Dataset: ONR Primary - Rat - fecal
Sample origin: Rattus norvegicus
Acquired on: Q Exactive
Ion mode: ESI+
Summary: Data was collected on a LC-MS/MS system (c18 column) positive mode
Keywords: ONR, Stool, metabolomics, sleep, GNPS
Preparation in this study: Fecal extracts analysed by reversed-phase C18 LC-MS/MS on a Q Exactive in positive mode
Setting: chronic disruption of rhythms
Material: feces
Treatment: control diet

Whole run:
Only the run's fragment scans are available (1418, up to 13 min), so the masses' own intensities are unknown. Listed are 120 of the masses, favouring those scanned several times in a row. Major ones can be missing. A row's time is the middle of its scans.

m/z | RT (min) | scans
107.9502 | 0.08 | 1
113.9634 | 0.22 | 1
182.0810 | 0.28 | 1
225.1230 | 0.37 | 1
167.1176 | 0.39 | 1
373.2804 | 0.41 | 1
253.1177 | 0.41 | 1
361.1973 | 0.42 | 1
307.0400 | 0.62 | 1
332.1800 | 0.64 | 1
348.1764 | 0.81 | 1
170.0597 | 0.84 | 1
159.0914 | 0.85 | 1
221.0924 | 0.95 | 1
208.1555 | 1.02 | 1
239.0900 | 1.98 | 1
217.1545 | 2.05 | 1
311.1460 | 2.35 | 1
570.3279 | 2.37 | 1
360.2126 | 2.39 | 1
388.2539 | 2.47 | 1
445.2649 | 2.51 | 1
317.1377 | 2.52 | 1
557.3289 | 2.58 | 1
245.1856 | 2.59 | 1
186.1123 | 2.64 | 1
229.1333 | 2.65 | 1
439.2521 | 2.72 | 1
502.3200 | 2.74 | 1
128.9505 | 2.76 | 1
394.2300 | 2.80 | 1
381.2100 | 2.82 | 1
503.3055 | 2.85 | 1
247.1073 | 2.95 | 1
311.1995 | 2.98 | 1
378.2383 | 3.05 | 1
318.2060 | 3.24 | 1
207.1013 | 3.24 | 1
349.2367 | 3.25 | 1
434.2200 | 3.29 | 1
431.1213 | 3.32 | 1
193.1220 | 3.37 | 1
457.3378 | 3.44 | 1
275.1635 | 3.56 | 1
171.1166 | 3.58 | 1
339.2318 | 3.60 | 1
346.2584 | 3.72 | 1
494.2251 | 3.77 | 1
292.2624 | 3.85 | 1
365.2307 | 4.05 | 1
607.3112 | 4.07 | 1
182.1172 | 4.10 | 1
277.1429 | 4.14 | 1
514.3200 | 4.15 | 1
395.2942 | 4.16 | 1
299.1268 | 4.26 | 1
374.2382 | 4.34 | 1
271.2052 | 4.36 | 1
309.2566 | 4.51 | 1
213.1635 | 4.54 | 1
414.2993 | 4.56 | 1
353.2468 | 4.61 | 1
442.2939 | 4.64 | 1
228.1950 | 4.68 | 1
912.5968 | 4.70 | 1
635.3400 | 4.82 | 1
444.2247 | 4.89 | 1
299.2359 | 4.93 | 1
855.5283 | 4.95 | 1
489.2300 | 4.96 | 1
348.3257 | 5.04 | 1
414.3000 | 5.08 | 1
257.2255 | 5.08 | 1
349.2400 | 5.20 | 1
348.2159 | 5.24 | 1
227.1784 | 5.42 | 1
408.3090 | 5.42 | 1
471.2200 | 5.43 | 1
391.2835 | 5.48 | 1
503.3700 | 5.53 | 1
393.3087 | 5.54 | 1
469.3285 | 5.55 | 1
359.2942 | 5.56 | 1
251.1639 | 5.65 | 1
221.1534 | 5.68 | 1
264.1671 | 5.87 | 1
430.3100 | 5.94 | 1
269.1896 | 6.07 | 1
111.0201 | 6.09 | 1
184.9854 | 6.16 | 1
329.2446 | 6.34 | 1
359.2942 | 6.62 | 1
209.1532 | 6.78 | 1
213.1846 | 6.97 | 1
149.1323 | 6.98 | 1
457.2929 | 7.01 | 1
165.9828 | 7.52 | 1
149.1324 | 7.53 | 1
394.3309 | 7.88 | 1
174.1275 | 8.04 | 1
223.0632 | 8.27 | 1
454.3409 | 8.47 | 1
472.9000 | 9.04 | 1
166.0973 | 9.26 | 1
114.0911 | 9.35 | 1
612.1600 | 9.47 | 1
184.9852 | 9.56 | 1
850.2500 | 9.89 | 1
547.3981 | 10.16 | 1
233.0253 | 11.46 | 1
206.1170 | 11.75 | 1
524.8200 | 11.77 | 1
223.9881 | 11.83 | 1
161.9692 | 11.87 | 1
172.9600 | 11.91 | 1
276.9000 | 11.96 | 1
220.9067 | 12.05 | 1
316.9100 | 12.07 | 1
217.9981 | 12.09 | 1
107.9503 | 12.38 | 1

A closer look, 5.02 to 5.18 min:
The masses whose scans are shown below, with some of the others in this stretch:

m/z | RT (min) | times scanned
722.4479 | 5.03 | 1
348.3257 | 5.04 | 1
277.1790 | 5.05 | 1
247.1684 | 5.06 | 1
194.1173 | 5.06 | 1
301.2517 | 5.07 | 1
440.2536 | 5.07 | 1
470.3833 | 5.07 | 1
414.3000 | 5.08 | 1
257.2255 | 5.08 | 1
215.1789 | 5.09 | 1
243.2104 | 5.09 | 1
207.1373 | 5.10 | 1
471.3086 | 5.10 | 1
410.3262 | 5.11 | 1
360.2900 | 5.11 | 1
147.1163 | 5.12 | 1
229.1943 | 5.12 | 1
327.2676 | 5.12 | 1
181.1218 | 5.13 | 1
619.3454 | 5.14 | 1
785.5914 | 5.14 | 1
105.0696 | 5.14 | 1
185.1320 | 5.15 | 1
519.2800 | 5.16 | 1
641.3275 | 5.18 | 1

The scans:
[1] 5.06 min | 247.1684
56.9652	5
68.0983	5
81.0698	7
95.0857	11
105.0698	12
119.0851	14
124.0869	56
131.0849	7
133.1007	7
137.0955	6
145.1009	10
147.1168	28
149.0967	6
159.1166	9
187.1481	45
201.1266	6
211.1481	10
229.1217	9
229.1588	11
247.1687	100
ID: Composition C16H23O2+; not identified further. (p = 1.00).
Peak formulas, by exact mass:
  81.0698 C6H9+
  95.0857 C7H11+
  105.0698 C8H9+
  119.0851 C9H11+
  131.0849 C10H11+
  133.1007 C10H13+
  137.0955 C9H13O+
  145.1009 C11H13+
  147.1168 C11H15+
  149.0967 C10H13O+ loss of C6H10O
  159.1166 C12H15+ loss of C4H8O2
  187.1481 C14H19+ loss of C2H4O2
  201.1266 C14H17O+ loss of C2H6O
  211.1481 C16H19+ loss of 2 H2O
  229.1588 C16H21O+ loss of H2O
  247.1687 C16H23O2+ (precursor)

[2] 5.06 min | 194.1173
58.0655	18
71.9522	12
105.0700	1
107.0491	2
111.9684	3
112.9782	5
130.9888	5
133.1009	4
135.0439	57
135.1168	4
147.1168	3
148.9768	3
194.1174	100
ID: Likely formula C11H16NO2 ([M]+, ion C11H16NO2+). (p = 0.79).
Ranked candidates for C11H16NO2 [M]+:
  48% (4-carboxyphenyl)methyl-trimethylazanium, C[N+](C)(C)Cc1ccc(C(=O)O)cc1
  3% (3-carboxyphenyl)methyl-trimethylazanium, C[N+](C)(C)Cc1cccc(C(=O)O)c1
  49% none of these
Peak formulas, by exact mass:
  58.0655 C3H8N+
  133.1009 C10H13+ loss of CH3NO2
  135.0439 C8H7O2+ loss of C3H9N
  135.1168 C10H15+ loss of CHNO2
  194.1174 C11H16NO2+ (precursor)

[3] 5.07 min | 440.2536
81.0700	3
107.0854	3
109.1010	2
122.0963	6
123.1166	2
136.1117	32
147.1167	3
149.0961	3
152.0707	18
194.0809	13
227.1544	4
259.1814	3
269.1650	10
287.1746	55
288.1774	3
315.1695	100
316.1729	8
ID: Tentative composition C25H34N3O4+. This ion alone may not settle the call. (p = 0.62).
Peak formulas, by exact mass:
  122.0963 C8H12N+
  136.1117 C9H14N+
  152.0707 C8H10NO2+
  194.0809 C10H12NO3+
  269.1650 C17H21N2O+
  287.1746 C17H23N2O2+
  315.1695 C18H23N2O3+

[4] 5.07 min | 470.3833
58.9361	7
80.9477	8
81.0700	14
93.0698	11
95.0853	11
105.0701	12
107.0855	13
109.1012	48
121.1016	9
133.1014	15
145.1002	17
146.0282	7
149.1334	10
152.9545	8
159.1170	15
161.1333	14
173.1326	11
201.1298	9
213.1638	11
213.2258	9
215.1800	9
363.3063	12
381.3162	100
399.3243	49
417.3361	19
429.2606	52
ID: Likely formula C27H48O5 ([M+NH4]+, ion C27H52NO5+). (p = 0.90). Class: Steroids and steroid derivatives.
Ranked candidates for C27H48O5 [M+NH4]+:
  14% 5beta-Bufol, CC(CCCC(C)(O)CO)C1CCC2C3C(O)CC4CC(O)CCC4(C)C3CC(O)C12C
  8% 5b-Cholestane-3a,7a,12a,24,25-pentol, CC(CCC(O)C(C)(C)O)C1CCC2C3C(O)CC4CC(O)CCC4(C)C3CC(O)C12C
  5% 5b-Cholestane-3a,7a,12a,23R,25-pentol, CC(CC(O)CC(C)(C)O)C1CCC2C3C(O)CC4CC(O)CCC4(C)C3CC(O)C12C
  4% 5beta-cholestane-3alpha,7alpha,12alpha,24,26-pentol, CC(CO)C(O)CCC(C)C1CCC2C3C(O)CC4CC(O)CCC4(C)C3CC(O)C12C
  69% none of these
Peak formulas, by exact mass:
  81.0700 C6H9+
  93.0698 C7H9+
  95.0853 C7H11+
  105.0701 C8H9+
  107.0855 C8H11+
  109.1012 C8H13+
  121.1016 C9H13+
  133.1014 C10H13+
  145.1002 C11H13+
  149.1334 C11H17+
  159.1170 C12H15+
  161.1333 C12H17+
  173.1326 C13H17+
  213.1638 C16H21+
  215.1800 C16H23+
  381.3162 C27H41O+
  399.3243 C27H43O2+
  417.3361 C27H45O3+ loss of 2 H2O + NH3

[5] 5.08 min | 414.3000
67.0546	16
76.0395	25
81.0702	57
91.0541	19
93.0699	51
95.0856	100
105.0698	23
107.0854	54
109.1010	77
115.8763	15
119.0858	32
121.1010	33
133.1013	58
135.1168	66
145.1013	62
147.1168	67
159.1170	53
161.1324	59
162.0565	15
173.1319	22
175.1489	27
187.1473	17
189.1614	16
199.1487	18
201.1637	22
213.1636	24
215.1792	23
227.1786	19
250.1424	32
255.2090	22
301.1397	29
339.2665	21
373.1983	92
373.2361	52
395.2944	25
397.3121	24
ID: [M+H-2H2O]+ of C26H43NO5; probably Glycoursodeoxycholic acid, CC(CCC(=O)NCC(=O)O)C1CCC2C3C(O)CC4CC(O)CCC4(C)C3CCC12C or a near isomer. (p = 0.83).
Ranked candidates for C26H43NO5 [M+H-2H2O]+:
  20% Glycoursodeoxycholic acid, CC(CCC(=O)NCC(=O)O)C1CCC2C3C(O)CC4CC(O)CCC4(C)C3CCC12C
  7% Glycohyodeoxycholic acid, CC(CCC(=O)NCC(=O)O)C1CCC2C3CC(O)C4CC(O)CCC4(C)C3CCC12C
  3% CC(CCC(=O)NCOC=O)C1CCC2C3C(O)CC4CC(O)CCC4(C)C3CCC12C
  70% none of these
Peak formulas, by exact mass:
  67.0546 C5H7+
  76.0395 C2H6NO2+
  81.0702 C6H9+
  91.0541 C7H7+
  93.0699 C7H9+
  95.0856 C7H11+
  105.0698 C8H9+
  107.0854 C8H11+
  109.1010 C8H13+
  119.0858 C9H11+
  121.1010 C9H13+
  133.1013 C10H13+
  135.1168 C10H15+
  145.1013 C11H13+
  147.1168 C11H15+
  159.1170 C12H15+
  161.1324 C12H17+
  173.1319 C13H17+
  175.1489 C13H19+
  187.1473 C14H19+
  199.1487 C15H19+
  201.1637 C15H21+
  213.1636 C16H21+
  215.1792 C16H23+
  227.1786 C17H23+
  339.2665 C24H35O+ loss of C2H5NO2

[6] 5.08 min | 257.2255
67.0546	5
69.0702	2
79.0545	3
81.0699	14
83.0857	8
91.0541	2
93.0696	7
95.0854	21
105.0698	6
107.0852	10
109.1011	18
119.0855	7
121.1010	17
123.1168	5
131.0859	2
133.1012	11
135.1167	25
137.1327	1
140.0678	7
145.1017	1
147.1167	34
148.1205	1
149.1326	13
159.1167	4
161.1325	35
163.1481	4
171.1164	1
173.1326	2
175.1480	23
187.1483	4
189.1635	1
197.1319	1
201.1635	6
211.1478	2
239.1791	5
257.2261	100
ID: Composition C19H29+; not identified further. (p = 1.00). Class: Steroids and steroid derivatives.
Ranked candidates:
  8% Androstane-3,17-diol, CC12CCC3C(CCC4CC(O)CCC43C)C1CCC2O as [M+H-2H2O]+
  8% CC12CCCC1C1CC=C3CC(O)CCC3(C)C1CC2 as [M+H-H2O]+
  8% CC12CCCC=C1CCC1C2CCC2(C)C(O)CCC12 as [M+H-H2O]+
  76% none of these
Peak formulas, by exact mass:
  67.0546 C5H7+
  69.0702 C5H9+
  79.0545 C6H7+
  81.0699 C6H9+
  83.0857 C6H11+
  91.0541 C7H7+
  93.0696 C7H9+
  95.0854 C7H11+
  105.0698 C8H9+
  107.0852 C8H11+
  109.1011 C8H13+
  119.0855 C9H11+
  121.1010 C9H13+
  123.1168 C9H15+
  131.0859 C10H11+
  133.1012 C10H13+
  135.1167 C10H15+
  145.1017 C11H13+
  147.1167 C11H15+
  149.1326 C11H17+
  159.1167 C12H15+ loss of C7H14
  161.1325 C12H17+ loss of C7H12
  163.1481 C12H19+ loss of C7H10
  173.1326 C13H17+ loss of C6H12
  175.1480 C13H19+ loss of C6H10
  187.1483 C14H19+ loss of C5H10
  201.1635 C15H21+ loss of C4H8
  257.2261 C19H29+ (precursor)

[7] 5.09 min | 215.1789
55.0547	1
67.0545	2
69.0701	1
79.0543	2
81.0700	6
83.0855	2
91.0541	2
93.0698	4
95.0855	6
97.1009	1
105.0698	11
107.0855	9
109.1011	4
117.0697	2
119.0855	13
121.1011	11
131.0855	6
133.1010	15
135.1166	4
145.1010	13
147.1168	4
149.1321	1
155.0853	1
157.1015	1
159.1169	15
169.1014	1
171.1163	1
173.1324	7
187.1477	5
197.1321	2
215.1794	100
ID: Composition C16H23+; not identified further. May be an in-source fragment. (p = 1.00).
Peak formulas, by exact mass:
  55.0547 C4H7+
  67.0545 C5H7+
  69.0701 C5H9+
  79.0543 C6H7+
  81.0700 C6H9+
  83.0855 C6H11+
  91.0541 C7H7+
  93.0698 C7H9+
  95.0855 C7H11+
  105.0698 C8H9+
  107.0855 C8H11+
  109.1011 C8H13+
  117.0697 C9H9+ loss of C7H14
  119.0855 C9H11+ loss of C7H12
  121.1011 C9H13+ loss of C7H10
  131.0855 C10H11+ loss of C6H12
  133.1010 C10H13+ loss of C6H10
  135.1166 C10H15+ loss of C6H8
  145.1010 C11H13+ loss of C5H10
  147.1168 C11H15+ loss of C5H8
  159.1169 C12H15+ loss of C4H8
  171.1163 C13H15+ loss of C3H8
  173.1324 C13H17+ loss of C3H6
  187.1477 C14H19+ loss of C2H4
  215.1794 C16H23+ (precursor)

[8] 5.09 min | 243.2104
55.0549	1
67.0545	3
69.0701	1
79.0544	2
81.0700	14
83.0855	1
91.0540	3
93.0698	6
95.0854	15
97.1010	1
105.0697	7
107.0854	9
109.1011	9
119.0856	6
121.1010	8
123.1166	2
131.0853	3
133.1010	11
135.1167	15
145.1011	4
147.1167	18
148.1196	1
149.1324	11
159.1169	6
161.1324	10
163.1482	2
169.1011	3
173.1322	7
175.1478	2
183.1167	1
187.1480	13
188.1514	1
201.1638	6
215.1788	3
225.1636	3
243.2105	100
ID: Composition C18H27+; not identified further. (p = 1.00).
Peak formulas, by exact mass:
  55.0549 C4H7+
  67.0545 C5H7+
  69.0701 C5H9+
  79.0544 C6H7+
  81.0700 C6H9+
  91.0540 C7H7+
  93.0698 C7H9+
  95.0854 C7H11+
  105.0697 C8H9+
  107.0854 C8H11+
  109.1011 C8H13+
  119.0856 C9H11+
  121.1010 C9H13+
  123.1166 C9H15+
  131.0853 C10H11+
  133.1010 C10H13+
  135.1167 C10H15+
  145.1011 C11H13+ loss of C7H14
  147.1167 C11H15+ loss of C7H12
  149.1324 C11H17+ loss of C7H10
  159.1169 C12H15+ loss of C6H12
  161.1324 C12H17+ loss of C6H10
  163.1482 C12H19+ loss of C6H8
  173.1322 C13H17+ loss of C5H10
  175.1478 C13H19+ loss of C5H8
  187.1480 C14H19+ loss of C4H8
  201.1638 C15H21+ loss of C3H6
  215.1788 C16H23+ loss of C2H4
  243.2105 C18H27+ (precursor)

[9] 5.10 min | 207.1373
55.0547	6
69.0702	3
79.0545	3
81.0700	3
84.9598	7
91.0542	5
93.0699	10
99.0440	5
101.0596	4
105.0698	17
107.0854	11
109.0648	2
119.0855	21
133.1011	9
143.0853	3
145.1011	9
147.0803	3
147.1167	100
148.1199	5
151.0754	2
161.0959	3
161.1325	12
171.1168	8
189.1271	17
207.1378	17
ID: Composition C13H19O2+; not identified further. (p = 1.00).
Peak formulas, by exact mass:
  55.0547 C4H7+
  91.0542 C7H7+
  93.0699 C7H9+
  99.0440 C5H7O2+
  101.0596 C5H9O2+
  105.0698 C8H9+
  107.0854 C8H11+
  119.0855 C9H11+ loss of C4H8O2
  133.1011 C10H13+ loss of C3H6O2
  145.1011 C11H13+ loss of C2H6O2
  147.1167 C11H15+ loss of C2H4O2
  161.1325 C12H17+ loss of CH2O2
  171.1168 C13H15+ loss of 2 H2O
  189.1271 C13H17O+ loss of H2O
  207.1378 C13H19O2+ (precursor)

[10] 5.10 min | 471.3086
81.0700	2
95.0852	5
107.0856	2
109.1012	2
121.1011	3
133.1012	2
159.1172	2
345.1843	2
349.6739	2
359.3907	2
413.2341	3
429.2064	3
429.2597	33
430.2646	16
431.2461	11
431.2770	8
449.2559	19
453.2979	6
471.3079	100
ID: Likely formula C27H44O5 ([M+Na]+, ion C27H44NaO5+). (p = 0.88).
Ranked candidates for C27H44O5 [M+Na]+:
  15% 2-Deoxyecdysone, CC(C(O)CCC(C)(C)O)C1CCC2(O)C3=CC(=O)C4CC(O)CCC4(C)C3CCC12C
  85% none of these
Peak formulas, by exact mass:
  81.0700 C6H9+
  95.0852 C7H11+
  107.0856 C8H11+
  109.1012 C8H13+
  121.1011 C9H13+
  133.1012 C10H13+
  159.1172 C12H15+
  429.2597 C24H38NaO5+ loss of C3H6
  453.2979 C27H42NaO4+ loss of H2O
  471.3079 C27H44NaO5+ (precursor)

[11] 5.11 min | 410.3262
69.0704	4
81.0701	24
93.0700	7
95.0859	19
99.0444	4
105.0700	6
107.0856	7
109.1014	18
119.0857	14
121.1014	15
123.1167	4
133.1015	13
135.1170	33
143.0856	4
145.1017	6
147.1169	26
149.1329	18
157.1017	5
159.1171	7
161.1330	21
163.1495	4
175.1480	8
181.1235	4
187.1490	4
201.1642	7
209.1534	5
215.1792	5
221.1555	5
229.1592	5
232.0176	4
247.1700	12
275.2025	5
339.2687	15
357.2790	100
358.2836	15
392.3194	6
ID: [M+NH4]+ of C24H40O4; probably Deoxycholic acid, CC(CCC(=O)O)C1CCC2C3CCC4CC(O)CCC4(C)C3CC(O)C12C or a near isomer. (p = 0.82).
Ranked candidates for C24H40O4 [M+NH4]+:
  20% Deoxycholic acid, CC(CCC(=O)O)C1CCC2C3CCC4CC(O)CCC4(C)C3CC(O)C12C
  8% Hyodeoxycholic acid, CC(CCC(=O)O)C1CCC2C3CC(O)C4CC(O)CCC4(C)C3CCC12C
  8% ChenoDeoxyCholic acid, CC(CCC(=O)O)C1CCC2C3C(O)CC4CC(O)CCC4(C)C3CCC12C
  4% CC(CCC(=O)O)C1CCC2C3CCC4CC(O)CCC4(C)C3C(O)CC12C
  4% 11beta,12beta-Dihydroxy-5beta-cholan-24-oic Acid, CC(CCC(=O)O)C1CCC2C3CCC4CCCCC4(C)C3C(O)C(O)C12C
  56% none of these
Peak formulas, by exact mass:
  69.0704 C5H9+
  81.0701 C6H9+
  93.0700 C7H9+
  95.0859 C7H11+
  105.0700 C8H9+
  107.0856 C8H11+
  109.1014 C8H13+
  119.0857 C9H11+
  121.1014 C9H13+
  133.1015 C10H13+
  135.1170 C10H15+
  143.0856 C11H11+
  145.1017 C11H13+
  147.1169 C11H15+
  149.1329 C11H17+
  157.1017 C12H13+
  159.1171 C12H15+
  161.1330 C12H17+
  175.1480 C13H19+
  187.1490 C14H19+
  201.1642 C15H21+
  209.1534 C13H21O2+
  215.1792 C16H23+
  339.2687 C24H35O+
  357.2790 C24H37O2+ loss of 2 H2O + NH3

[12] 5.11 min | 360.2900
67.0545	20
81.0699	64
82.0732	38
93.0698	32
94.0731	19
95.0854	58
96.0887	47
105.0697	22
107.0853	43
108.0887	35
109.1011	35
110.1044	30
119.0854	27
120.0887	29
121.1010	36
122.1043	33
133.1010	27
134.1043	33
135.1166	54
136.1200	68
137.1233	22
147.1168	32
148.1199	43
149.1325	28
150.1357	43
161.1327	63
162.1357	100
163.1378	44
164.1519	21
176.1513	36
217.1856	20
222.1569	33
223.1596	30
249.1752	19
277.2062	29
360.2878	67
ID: Small ions: 161.1327 C12H17+, 149.1325 C11H17+, 147.1168 C11H15+, 135.1166 C10H15+, 133.1010 C10H13+, 121.1010 C9H13+, 119.0854 C9H11+, 109.1011 C8H13+, 107.0853 C8H11+, 105.0697 C8H9+, 95.0854 C7H11+, 93.0698 C7H9+, 81.0699 C6H9+, 67.0545 C5H7+.

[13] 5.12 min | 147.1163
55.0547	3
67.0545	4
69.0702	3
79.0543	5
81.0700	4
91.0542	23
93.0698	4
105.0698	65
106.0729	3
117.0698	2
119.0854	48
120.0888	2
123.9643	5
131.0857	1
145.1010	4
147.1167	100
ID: Composition C11H15+; not identified further. (p = 1.00).
Peak formulas, by exact mass:
  55.0547 C4H7+ loss of C7H8
  67.0545 C5H7+ loss of C6H8
  69.0702 C5H9+ loss of C6H6
  79.0543 C6H7+ loss of C5H8
  81.0700 C6H9+ loss of C5H6
  91.0542 C7H7+ loss of C4H8
  93.0698 C7H9+ loss of C4H6
  105.0698 C8H9+ loss of C3H6
  119.0854 C9H11+ loss of C2H4
  147.1167 C11H15+ (precursor)

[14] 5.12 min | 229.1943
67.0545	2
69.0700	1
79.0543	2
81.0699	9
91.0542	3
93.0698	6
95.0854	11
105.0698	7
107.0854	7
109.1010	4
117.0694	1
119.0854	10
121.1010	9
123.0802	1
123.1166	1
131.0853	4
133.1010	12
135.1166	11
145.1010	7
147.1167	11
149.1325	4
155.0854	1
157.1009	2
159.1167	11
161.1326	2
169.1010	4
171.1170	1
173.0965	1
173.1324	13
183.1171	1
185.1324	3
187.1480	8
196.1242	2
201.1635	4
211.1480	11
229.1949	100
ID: Composition C17H25+; not identified further. (p = 0.99).
Peak formulas, by exact mass:
  67.0545 C5H7+
  69.0700 C5H9+
  79.0543 C6H7+
  81.0699 C6H9+
  91.0542 C7H7+
  93.0698 C7H9+
  95.0854 C7H11+
  105.0698 C8H9+
  107.0854 C8H11+
  109.1010 C8H13+
  117.0694 C9H9+
  119.0854 C9H11+
  121.1010 C9H13+
  123.1166 C9H15+
  131.0853 C10H11+ loss of C7H14
  133.1010 C10H13+ loss of C7H12
  135.1166 C10H15+ loss of C7H10
  145.1010 C11H13+ loss of C6H12
  147.1167 C11H15+ loss of C6H10
  149.1325 C11H17+ loss of C6H8
  157.1009 C12H13+ loss of C5H12
  159.1167 C12H15+ loss of C5H10
  161.1326 C12H17+ loss of C5H8
  171.1170 C13H15+ loss of C4H10
  173.1324 C13H17+ loss of C4H8
  185.1324 C14H17+ loss of C3H8
  187.1480 C14H19+ loss of C3H6
  201.1635 C15H21+ loss of C2H4
  229.1949 C17H25+ (precursor)

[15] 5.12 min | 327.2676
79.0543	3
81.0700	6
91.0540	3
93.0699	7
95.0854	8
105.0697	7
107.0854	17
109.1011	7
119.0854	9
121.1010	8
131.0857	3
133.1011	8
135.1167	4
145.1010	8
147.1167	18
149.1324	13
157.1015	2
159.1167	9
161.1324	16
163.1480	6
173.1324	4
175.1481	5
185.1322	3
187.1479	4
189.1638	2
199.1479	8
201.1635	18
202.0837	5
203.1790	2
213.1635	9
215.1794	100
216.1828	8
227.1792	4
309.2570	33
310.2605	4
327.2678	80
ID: Composition C23H35O+; not identified further. (p = 1.00).
Ranked candidates for C23H34O [M+H]+:
  7% C=C1C=CCC23CCC4C(CCC5CC(O)CCC54C)C2CCC13
  6% C#CC(C)C1CCC2C3CC=C4CC(O)CCC4(C)C3CCC12C
  3% CC1CC(O)CC2CCC3=C4CCC5CCCCC5C4=CCC3C12
  84% none of these
Peak formulas, by exact mass:
  81.0700 C6H9+
  93.0699 C7H9+
  95.0854 C7H11+
  105.0697 C8H9+
  107.0854 C8H11+
  109.1011 C8H13+
  119.0854 C9H11+
  121.1010 C9H13+
  133.1011 C10H13+
  145.1010 C11H13+
  147.1167 C11H15+
  149.1324 C11H17+
  159.1167 C12H15+
  161.1324 C12H17+
  163.1480 C12H19+
  173.1324 C13H17+
  175.1481 C13H19+
  187.1479 C14H19+
  199.1479 C15H19+
  201.1635 C15H21+
  213.1635 C16H21+
  215.1794 C16H23+
  309.2570 C23H33+ loss of H2O
  327.2678 C23H35O+ (precursor)

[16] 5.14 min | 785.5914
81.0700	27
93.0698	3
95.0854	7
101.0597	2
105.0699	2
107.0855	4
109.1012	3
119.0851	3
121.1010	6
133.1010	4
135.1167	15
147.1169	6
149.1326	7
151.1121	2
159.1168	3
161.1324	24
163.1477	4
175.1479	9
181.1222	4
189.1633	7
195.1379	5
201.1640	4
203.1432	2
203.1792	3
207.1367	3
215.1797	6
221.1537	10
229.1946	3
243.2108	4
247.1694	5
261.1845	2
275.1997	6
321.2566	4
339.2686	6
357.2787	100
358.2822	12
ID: Comes out with scan 11, and together they fit one molecule, C24H40O4, as [M+NH4]+ there and [2M+H]+ here. That would make the ion C48H81O8+.
Peak formulas, by exact mass:
  81.0700 C6H9+
  95.0854 C7H11+
  107.0855 C8H11+
  121.1010 C9H13+
  133.1010 C10H13+
  135.1167 C10H15+
  147.1169 C11H15+
  149.1326 C11H17+
  161.1324 C12H17+
  175.1479 C13H19+
  181.1222 C11H17O2+
  189.1633 C14H21+
  195.1379 C12H19O2+
  215.1797 C16H23+
  221.1537 C14H21O2+
  243.2108 C18H27+
  247.1694 C16H23O2+
  275.1997 C18H27O2+
  339.2686 C24H35O+
  357.2787 C24H37O2+

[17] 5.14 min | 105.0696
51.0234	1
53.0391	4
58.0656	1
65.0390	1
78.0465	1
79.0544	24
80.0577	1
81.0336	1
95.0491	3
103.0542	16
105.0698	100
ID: Composition C8H9+; not identified further. (p = 1.00).
Peak formulas, by exact mass:
  53.0391 C4H5+ loss of C4H4
  65.0390 C5H5+ loss of C3H4
  79.0544 C6H7+ loss of C2H2
  105.0698 C8H9+ (precursor)

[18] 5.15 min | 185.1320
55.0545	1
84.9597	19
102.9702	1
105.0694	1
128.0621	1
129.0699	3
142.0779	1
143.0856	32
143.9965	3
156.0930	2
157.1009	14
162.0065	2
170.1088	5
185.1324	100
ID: Composition C14H17+; not identified further. (p = 1.00).
Peak formulas, by exact mass:
  129.0699 C10H9+ loss of C4H8
  143.0856 C11H11+ loss of C3H6
  157.1009 C12H13+ loss of C2H4
  170.1088 C13H14+•
  185.1324 C14H17+ (precursor)

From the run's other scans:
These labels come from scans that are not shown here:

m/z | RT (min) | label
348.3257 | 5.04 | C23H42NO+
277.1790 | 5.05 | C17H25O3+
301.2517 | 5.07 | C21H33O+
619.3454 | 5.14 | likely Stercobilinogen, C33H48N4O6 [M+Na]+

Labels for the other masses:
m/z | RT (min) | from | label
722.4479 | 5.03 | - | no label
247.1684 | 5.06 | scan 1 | C16H23O2+
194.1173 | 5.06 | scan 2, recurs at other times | probably C11H16NO2 [M]+ (perhaps background, or a peak's tail)
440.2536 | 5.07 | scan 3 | tentatively C25H34N3O4+
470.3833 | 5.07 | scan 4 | probably C27H48O5 [M+NH4]+
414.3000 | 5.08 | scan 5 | likely Glycoursodeoxycholic acid or an isomer, C26H43NO5 [M+H-2H2O]+
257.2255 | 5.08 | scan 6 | C19H29+
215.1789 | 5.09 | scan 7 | C16H23+
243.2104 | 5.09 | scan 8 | C18H27+
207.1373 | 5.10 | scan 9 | C13H19O2+
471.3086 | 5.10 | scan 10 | probably C27H44O5 [M+Na]+
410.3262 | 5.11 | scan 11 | likely Deoxycholic acid or an isomer, C24H40O4 [M+NH4]+
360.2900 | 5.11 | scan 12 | no label
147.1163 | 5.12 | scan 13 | C11H15+
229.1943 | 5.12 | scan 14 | C17H25+
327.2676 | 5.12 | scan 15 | C23H35O+
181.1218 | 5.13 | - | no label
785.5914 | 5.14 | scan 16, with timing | probably [2M+H]+ of the molecule that gives 410.3262 (likely Deoxycholic acid or an isomer)
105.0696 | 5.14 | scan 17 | C8H9+
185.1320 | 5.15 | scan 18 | C14H17+
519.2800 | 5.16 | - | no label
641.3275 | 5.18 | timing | probably [M+2Na-H]+ of the molecule that gives 619.3454 (likely Stercobilinogen)

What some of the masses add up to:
- At 5.11 min, 2 masses probably come from one molecule, likely Deoxycholic acid or an isomer (C24H40O4): 410.3262 [M+NH4]+ and 785.5914 [2M+H]+.
- At 5.14 min, 2 masses probably come from one molecule, likely Stercobilinogen (C33H48N4O6): 619.3454 [M+Na]+ and 641.3275 [M+2Na-H]+.